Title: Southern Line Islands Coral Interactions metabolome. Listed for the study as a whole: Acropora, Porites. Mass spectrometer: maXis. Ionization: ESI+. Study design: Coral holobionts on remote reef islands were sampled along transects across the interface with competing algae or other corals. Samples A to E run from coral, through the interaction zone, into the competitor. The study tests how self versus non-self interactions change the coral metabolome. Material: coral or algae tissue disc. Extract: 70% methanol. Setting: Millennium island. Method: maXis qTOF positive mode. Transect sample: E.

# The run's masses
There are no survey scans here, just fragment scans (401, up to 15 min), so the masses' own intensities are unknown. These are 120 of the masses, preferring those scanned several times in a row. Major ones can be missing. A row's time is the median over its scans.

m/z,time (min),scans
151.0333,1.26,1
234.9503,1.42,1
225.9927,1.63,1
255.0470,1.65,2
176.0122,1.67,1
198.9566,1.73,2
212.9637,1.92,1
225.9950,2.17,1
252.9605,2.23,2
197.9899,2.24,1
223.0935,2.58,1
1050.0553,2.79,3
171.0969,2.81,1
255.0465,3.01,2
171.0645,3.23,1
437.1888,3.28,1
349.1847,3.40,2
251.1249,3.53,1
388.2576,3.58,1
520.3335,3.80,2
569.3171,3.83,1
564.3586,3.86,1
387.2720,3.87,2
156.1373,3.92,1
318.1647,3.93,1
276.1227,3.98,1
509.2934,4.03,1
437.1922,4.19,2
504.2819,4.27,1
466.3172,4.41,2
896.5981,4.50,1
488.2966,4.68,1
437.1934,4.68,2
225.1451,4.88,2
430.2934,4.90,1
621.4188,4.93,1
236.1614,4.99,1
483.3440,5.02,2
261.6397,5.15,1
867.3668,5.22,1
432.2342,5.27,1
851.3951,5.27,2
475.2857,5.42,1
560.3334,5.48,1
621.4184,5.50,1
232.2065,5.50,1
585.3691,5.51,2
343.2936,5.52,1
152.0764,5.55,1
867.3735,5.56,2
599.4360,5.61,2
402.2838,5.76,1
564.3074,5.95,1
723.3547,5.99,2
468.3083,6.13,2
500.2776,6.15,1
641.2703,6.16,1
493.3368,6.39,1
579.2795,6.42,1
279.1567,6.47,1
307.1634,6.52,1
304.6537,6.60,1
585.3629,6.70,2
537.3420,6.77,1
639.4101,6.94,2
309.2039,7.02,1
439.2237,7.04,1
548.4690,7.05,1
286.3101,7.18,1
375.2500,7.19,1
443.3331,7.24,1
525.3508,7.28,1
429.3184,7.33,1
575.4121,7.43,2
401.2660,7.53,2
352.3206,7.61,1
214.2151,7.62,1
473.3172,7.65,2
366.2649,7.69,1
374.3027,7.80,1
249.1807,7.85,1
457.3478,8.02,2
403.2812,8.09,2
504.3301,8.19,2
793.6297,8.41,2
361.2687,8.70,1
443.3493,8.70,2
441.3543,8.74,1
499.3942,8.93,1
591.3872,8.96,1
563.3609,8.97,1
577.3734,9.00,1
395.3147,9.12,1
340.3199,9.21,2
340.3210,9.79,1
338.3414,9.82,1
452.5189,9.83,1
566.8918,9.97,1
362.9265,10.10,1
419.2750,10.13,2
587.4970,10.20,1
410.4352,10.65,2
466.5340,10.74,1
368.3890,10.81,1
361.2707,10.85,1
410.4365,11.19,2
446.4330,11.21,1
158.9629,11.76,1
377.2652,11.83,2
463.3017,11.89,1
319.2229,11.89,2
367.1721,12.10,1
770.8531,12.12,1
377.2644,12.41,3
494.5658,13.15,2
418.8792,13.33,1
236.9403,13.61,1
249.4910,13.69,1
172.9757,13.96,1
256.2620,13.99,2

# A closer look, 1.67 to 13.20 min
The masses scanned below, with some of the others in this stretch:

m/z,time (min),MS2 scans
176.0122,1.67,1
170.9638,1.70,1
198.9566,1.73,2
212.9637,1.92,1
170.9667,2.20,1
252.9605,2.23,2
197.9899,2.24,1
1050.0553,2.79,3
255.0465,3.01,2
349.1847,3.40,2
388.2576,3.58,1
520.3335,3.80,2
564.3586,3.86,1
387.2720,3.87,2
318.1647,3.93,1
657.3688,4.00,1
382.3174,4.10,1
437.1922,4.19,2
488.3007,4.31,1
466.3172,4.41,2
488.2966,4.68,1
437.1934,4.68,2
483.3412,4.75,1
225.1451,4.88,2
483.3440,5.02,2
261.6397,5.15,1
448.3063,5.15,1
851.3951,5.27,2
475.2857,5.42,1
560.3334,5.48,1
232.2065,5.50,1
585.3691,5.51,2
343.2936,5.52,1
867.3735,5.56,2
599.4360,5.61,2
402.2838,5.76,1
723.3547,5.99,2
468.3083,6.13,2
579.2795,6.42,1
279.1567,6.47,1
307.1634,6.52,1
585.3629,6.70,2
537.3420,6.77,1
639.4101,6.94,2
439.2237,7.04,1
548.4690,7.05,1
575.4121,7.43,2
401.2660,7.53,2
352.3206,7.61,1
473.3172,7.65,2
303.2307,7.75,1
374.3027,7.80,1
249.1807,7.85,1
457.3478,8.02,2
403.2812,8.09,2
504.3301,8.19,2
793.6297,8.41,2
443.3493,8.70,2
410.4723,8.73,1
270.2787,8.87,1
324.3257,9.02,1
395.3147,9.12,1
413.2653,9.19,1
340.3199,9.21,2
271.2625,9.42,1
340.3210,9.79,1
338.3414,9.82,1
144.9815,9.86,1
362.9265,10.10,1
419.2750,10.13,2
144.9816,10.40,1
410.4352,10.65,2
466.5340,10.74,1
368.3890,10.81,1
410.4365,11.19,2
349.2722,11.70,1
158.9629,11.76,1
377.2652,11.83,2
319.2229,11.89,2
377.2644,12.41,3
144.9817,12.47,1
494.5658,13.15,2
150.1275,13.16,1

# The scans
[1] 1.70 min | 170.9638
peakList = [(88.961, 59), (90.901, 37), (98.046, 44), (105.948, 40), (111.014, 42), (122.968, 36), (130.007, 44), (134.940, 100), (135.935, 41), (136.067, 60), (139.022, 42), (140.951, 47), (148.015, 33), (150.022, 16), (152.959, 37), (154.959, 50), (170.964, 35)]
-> Reads as inorganic or metal-containing ion. A better scan would help confirm this.

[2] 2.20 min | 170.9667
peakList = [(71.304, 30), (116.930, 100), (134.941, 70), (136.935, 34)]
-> Reads as inorganic or metal-containing ion.

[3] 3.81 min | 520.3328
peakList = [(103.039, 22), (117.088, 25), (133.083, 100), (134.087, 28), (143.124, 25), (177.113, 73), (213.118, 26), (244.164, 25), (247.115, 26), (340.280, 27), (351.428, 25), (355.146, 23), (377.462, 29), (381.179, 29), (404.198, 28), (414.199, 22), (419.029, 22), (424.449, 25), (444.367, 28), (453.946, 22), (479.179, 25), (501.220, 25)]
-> Best ion formula, uncertain: C22H50NO12+. A better scan would help confirm this. Much of the strong signal is not assigned to this ion.

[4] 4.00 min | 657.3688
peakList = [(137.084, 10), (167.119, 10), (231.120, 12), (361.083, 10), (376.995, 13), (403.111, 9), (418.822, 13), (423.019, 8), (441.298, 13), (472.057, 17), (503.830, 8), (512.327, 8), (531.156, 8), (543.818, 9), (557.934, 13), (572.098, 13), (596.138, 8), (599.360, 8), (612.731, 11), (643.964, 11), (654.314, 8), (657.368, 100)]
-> Best ion formula, uncertain: C28H58NaO15+. Another ion of the same compound would help confirm this.

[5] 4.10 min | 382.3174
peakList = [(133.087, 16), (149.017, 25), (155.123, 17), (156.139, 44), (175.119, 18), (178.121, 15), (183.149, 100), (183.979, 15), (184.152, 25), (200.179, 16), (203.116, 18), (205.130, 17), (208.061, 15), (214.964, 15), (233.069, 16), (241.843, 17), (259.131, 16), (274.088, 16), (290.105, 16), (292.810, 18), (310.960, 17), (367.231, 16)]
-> Best ion formula, uncertain: C20H40N5O2+. Another ion of the same compound would help confirm this. Much of the strong signal is not assigned to this ion.

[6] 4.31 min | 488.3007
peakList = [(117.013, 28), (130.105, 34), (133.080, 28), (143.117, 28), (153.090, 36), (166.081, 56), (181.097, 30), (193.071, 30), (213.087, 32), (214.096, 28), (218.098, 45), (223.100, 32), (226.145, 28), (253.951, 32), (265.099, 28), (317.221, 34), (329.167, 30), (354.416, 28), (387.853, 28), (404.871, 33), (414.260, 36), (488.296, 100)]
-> Best ion formula, uncertain: C26H43NNaO6+. Another ion of the same compound would help confirm this.

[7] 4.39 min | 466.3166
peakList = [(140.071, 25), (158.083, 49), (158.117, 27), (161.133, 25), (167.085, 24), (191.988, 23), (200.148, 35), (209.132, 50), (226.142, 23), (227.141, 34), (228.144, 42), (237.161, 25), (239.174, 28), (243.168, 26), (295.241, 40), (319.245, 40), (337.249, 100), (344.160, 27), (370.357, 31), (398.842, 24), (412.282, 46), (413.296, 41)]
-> Best ion formula, uncertain: C26H44NO6+. Much of the strong signal is not assigned to this ion.

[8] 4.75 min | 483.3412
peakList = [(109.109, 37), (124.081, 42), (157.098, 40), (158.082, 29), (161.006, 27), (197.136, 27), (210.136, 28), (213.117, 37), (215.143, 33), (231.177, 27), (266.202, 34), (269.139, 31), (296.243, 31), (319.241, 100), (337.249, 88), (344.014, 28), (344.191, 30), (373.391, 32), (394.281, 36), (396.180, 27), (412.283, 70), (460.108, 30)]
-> [M+NH4]+ of C26H43NO6; a weak lead is glycocholic acid, CC(CCC(=O)NCC(=O)O)C1CCC2C3C(O)CC4CC(O)CCC4(C)C3CC(O)C12C or something close to it. Class: Steroids and steroid derivatives.
Peaks:
m/z 157.098 C7H13N2O2+
m/z 158.082 C7H12NO3+
m/z 215.143 C15H19O+
m/z 269.139 C14H21O5+
m/z 412.283 C26H38NO3+
Ranked candidates for C26H43NO6 [M+NH4]+:
glycocholic acid, CC(CCC(=O)NCC(=O)O)C1CCC2C3C(O)CC4CC(O)CCC4(C)C3CC(O)C12C (0.22)
CC(CCC(=O)NCC(=O)O)C1CCC2C3CC(O)C4CC(O)CCC4(C)C3CC(O)C12C (0.06)
CC(CCC(=O)O)C1CCC2C3C(O)CC4CC(OC(=O)CN)CCC4(C)C3CC(O)C12C (0.04)
glycohyocholic acid, CC(CCC(=O)NCC(=O)O)C1CCC2C3C(O)C(O)C4CC(O)CCC4(C)C3CCC12C (0.03)
something else (0.65)

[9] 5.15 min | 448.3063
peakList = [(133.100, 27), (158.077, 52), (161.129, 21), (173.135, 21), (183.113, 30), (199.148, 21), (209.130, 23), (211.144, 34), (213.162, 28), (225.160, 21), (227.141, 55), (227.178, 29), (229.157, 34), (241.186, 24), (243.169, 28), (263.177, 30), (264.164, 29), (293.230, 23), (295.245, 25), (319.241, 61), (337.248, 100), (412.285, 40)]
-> The ion is C26H42NO5+.

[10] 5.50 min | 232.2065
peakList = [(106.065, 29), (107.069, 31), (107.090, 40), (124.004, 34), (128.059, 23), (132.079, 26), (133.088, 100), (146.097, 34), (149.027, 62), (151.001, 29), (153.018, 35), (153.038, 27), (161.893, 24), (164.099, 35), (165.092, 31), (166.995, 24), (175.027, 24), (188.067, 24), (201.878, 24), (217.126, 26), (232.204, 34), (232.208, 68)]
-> Best ion formula, uncertain: C16H26N+. Much of the strong signal is not assigned to this ion.

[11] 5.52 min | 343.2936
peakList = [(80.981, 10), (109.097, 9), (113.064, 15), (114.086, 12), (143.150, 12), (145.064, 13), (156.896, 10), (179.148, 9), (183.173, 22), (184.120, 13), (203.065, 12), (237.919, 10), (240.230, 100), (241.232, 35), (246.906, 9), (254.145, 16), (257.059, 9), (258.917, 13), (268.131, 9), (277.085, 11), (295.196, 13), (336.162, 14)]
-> Best ion formula, uncertain: C19H39N2O3+. Much of the strong signal is not assigned to this ion.

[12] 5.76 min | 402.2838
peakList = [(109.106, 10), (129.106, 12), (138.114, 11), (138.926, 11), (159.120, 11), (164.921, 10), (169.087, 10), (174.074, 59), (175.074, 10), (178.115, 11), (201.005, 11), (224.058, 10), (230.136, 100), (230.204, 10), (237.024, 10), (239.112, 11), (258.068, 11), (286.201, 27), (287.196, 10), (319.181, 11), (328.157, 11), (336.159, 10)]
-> Best ion formula, uncertain: C21H40NO6+.
Peaks:
m/z 169.087 C9H13O3+
m/z 174.074 C7H12NO4+
m/z 175.074 C11H11O2+
m/z 230.136 C11H20NO4+
m/z 286.201 C15H28NO4+

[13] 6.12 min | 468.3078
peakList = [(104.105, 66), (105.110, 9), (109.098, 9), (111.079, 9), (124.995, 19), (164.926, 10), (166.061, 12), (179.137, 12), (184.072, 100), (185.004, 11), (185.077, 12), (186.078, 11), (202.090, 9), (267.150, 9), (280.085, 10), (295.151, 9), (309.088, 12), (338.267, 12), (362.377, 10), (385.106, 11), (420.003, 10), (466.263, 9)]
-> The ion is C22H47NO7P+.

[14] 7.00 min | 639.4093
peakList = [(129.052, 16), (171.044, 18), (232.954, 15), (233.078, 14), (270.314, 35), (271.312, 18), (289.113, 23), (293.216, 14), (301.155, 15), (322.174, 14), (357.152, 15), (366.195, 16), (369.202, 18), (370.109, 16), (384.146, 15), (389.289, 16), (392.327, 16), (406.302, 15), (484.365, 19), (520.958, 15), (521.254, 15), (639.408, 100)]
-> Best ion formula, uncertain: C33H60NaO10+. Another ion of the same compound would help confirm this.
Peaks:
m/z 129.052 C4H10NaO3+
m/z 171.044 C11H7O2+
m/z 233.078 C11H14NaO4+
m/z 289.113 C9H21O10+
m/z 389.289 C21H41O6+
m/z 639.408 C33H60NaO10+ precursor

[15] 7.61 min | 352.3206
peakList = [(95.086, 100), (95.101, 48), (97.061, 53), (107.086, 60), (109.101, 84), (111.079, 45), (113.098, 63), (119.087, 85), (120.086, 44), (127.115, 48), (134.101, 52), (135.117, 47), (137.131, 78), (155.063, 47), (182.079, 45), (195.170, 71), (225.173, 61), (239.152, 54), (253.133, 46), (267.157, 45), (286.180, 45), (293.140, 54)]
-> Best ion formula, uncertain: C22H42NO2+. Much of the strong signal is not assigned to this ion.

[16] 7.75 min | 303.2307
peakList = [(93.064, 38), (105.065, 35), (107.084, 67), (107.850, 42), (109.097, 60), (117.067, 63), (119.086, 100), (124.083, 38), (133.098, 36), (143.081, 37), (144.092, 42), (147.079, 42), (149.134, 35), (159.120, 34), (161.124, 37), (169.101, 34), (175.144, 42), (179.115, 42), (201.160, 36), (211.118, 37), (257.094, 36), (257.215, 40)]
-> The ion is C20H31O2+. Much of the strong signal is not assigned to this ion.

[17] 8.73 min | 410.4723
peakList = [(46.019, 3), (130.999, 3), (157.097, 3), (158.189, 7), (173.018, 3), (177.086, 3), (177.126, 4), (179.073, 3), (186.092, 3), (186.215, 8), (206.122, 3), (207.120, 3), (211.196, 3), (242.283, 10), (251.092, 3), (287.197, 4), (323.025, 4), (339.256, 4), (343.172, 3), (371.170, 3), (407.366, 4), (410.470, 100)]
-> Best ion formula, uncertain: C28H60N+.

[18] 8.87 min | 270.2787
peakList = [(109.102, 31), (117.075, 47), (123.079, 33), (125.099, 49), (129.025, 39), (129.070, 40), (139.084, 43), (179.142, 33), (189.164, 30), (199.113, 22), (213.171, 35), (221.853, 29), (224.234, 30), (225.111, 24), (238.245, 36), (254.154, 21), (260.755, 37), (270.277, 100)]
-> Best ion formula, uncertain: C17H36NO+. A better scan would help confirm this. Much of the strong signal is not assigned to this ion.

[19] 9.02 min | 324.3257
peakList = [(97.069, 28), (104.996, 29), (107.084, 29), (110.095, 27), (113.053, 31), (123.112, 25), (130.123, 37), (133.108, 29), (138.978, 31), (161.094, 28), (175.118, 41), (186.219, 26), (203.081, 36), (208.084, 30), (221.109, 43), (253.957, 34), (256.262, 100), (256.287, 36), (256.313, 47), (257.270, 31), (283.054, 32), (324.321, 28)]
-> Best ion formula, uncertain: C21H42NO+. Much of the strong signal is not assigned to this ion.

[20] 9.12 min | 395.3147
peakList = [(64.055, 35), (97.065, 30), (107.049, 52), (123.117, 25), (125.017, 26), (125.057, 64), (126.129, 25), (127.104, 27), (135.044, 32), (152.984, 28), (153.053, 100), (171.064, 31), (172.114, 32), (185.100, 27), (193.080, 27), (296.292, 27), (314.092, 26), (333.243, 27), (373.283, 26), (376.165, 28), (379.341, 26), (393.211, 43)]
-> Best ion formula, uncertain: C24H43O4+. Much of the strong signal is not assigned to this ion.

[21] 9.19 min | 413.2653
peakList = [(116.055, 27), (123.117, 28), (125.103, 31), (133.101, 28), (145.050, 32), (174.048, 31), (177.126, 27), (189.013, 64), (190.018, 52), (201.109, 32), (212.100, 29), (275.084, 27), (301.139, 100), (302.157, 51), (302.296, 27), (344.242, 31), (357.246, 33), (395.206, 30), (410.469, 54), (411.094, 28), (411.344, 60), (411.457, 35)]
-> Best ion formula, uncertain: C24H38NaO4+. A better scan would help confirm this. Much of the strong signal is not assigned to this ion.

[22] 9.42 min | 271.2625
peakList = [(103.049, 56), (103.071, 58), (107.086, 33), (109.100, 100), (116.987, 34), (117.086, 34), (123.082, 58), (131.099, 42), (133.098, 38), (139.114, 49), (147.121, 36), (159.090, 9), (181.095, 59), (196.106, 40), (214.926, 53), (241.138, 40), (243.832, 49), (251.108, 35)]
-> Best ion formula, uncertain: C17H35O2+. Much of the strong signal is not assigned to this ion.

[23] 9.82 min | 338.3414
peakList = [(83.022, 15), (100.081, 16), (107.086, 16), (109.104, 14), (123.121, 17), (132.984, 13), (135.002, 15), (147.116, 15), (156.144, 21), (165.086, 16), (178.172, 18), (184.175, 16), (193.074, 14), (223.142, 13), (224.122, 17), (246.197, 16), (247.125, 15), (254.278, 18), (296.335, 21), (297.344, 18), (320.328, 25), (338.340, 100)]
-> Best ion formula, uncertain: C22H44NO+. Much of the strong signal is not assigned to this ion.

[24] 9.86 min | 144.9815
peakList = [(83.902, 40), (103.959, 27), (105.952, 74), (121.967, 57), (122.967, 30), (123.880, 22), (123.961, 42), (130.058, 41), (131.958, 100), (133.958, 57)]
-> Reads as inorganic or metal-containing ion.

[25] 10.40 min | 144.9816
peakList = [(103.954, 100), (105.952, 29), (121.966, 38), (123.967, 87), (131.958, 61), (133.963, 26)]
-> Reads as inorganic or metal-containing ion.

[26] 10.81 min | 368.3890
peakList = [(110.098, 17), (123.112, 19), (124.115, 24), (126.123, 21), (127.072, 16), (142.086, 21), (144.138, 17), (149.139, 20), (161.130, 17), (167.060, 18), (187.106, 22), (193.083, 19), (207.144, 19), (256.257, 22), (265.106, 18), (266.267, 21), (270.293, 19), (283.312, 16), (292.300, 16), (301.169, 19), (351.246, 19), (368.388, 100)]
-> Best ion formula, uncertain: C24H50NO+. A better scan would help confirm this. Much of the strong signal is not assigned to this ion.

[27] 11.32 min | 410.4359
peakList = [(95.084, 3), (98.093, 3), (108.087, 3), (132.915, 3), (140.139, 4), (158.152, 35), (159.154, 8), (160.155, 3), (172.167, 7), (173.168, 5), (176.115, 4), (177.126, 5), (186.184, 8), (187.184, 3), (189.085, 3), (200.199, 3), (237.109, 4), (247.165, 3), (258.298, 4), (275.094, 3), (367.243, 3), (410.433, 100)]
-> Best ion formula, uncertain: C27H56NO+.
Peaks:
m/z 95.084 C7H11+
m/z 158.152 C9H20NO+
m/z 186.184 C11H24NO+
m/z 200.199 C12H26NO+
m/z 410.433 C27H56NO+ precursor

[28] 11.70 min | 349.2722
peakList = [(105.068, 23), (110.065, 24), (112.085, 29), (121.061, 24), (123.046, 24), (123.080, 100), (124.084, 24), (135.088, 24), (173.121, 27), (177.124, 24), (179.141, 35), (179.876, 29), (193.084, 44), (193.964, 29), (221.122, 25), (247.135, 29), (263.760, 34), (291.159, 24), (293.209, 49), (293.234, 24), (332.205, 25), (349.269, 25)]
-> Best ion formula, uncertain: C22H37O3+. A better scan would help confirm this. Much of the strong signal is not assigned to this ion.

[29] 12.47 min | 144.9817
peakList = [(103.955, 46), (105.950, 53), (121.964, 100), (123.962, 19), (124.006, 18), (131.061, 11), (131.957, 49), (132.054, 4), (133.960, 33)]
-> Reads as inorganic or metal-containing ion.

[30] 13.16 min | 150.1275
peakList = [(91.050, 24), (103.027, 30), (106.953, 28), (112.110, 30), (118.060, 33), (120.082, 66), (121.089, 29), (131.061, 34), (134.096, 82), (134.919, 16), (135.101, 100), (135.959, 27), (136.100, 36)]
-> Best ion formula, uncertain: C10H16N+. Much of the strong signal is not assigned to this ion.

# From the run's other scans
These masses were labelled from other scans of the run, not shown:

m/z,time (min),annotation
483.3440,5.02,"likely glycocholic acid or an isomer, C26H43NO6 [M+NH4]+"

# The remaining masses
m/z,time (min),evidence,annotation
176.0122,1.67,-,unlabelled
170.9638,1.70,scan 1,probably an inorganic or metal-containing ion
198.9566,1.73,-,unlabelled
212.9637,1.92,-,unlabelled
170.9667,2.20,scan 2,probably an inorganic or metal-containing ion
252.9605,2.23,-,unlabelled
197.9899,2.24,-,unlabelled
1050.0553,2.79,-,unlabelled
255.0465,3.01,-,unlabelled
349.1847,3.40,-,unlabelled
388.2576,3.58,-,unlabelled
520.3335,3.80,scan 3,tentatively C22H50NO12+ (the spectrum may be mixed)
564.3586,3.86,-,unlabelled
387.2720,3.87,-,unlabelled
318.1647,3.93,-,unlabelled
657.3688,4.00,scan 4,tentatively C28H58NaO15+
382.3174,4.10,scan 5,tentatively C20H40N5O2+ (the spectrum may be mixed)
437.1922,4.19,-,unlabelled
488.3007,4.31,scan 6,tentatively C26H43NNaO6+
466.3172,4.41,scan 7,tentatively C26H44NO6+ (the spectrum may be mixed)
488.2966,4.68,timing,probably [M+Na]+ of the molecule that gives 483.3412 (tentatively glycocholic acid or an isomer)
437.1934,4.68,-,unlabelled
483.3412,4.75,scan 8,"tentatively glycocholic acid or an isomer, C26H43NO6 [M+NH4]+"
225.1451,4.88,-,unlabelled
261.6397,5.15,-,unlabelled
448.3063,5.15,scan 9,probably C26H42NO5+
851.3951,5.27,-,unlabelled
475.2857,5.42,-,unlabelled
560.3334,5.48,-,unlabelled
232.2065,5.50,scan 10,tentatively C16H26N+ (the spectrum may be mixed)
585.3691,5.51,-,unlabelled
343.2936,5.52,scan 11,tentatively C19H39N2O3+ (the spectrum may be mixed)
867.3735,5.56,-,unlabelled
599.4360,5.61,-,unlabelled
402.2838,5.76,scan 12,tentatively C21H40NO6+
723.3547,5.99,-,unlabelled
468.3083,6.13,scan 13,probably C22H47NO7P+
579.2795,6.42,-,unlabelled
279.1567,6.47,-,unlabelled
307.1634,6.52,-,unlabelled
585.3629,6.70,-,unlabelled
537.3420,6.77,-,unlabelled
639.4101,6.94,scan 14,tentatively C33H60NaO10+
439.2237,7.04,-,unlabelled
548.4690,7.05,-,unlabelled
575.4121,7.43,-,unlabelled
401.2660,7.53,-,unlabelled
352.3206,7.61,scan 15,tentatively C22H42NO2+ (the spectrum may be mixed)
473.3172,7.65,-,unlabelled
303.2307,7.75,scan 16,probably C20H31O2+ (the spectrum may be mixed)
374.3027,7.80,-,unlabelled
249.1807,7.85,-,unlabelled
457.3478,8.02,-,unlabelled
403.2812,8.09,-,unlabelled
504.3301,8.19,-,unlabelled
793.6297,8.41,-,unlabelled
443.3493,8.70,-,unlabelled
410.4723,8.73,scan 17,tentatively C28H60N+
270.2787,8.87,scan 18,tentatively C17H36NO+ (the spectrum may be mixed)
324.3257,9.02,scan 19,tentatively C21H42NO+ (the spectrum may be mixed)
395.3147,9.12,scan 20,tentatively C24H43O4+ (the spectrum may be mixed)
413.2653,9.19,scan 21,tentatively C24H38NaO4+ (the spectrum may be mixed)
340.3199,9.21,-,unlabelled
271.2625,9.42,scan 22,tentatively C17H35O2+ (the spectrum may be mixed)
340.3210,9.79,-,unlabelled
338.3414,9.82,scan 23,tentatively C22H44NO+ (the spectrum may be mixed)
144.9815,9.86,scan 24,probably an inorganic or metal-containing ion
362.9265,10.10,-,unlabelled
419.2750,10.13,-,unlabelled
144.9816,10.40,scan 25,probably an inorganic or metal-containing ion
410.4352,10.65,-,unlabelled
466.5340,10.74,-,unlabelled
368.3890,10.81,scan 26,tentatively C24H50NO+ (the spectrum may be mixed)
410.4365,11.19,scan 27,tentatively C27H56NO+
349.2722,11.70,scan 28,tentatively C22H37O3+ (the spectrum may be mixed)
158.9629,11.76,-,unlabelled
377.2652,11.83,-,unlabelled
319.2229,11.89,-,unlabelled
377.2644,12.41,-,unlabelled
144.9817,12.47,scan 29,probably an inorganic or metal-containing ion
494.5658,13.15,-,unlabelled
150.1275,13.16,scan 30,tentatively C10H16N+ (the spectrum may be mixed)

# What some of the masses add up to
- At 4.75 min, 2 masses probably come from one molecule, tentatively glycocholic acid or an isomer (C26H43NO6): 483.3412 [M+NH4]+ and 488.2966 [M+Na]+.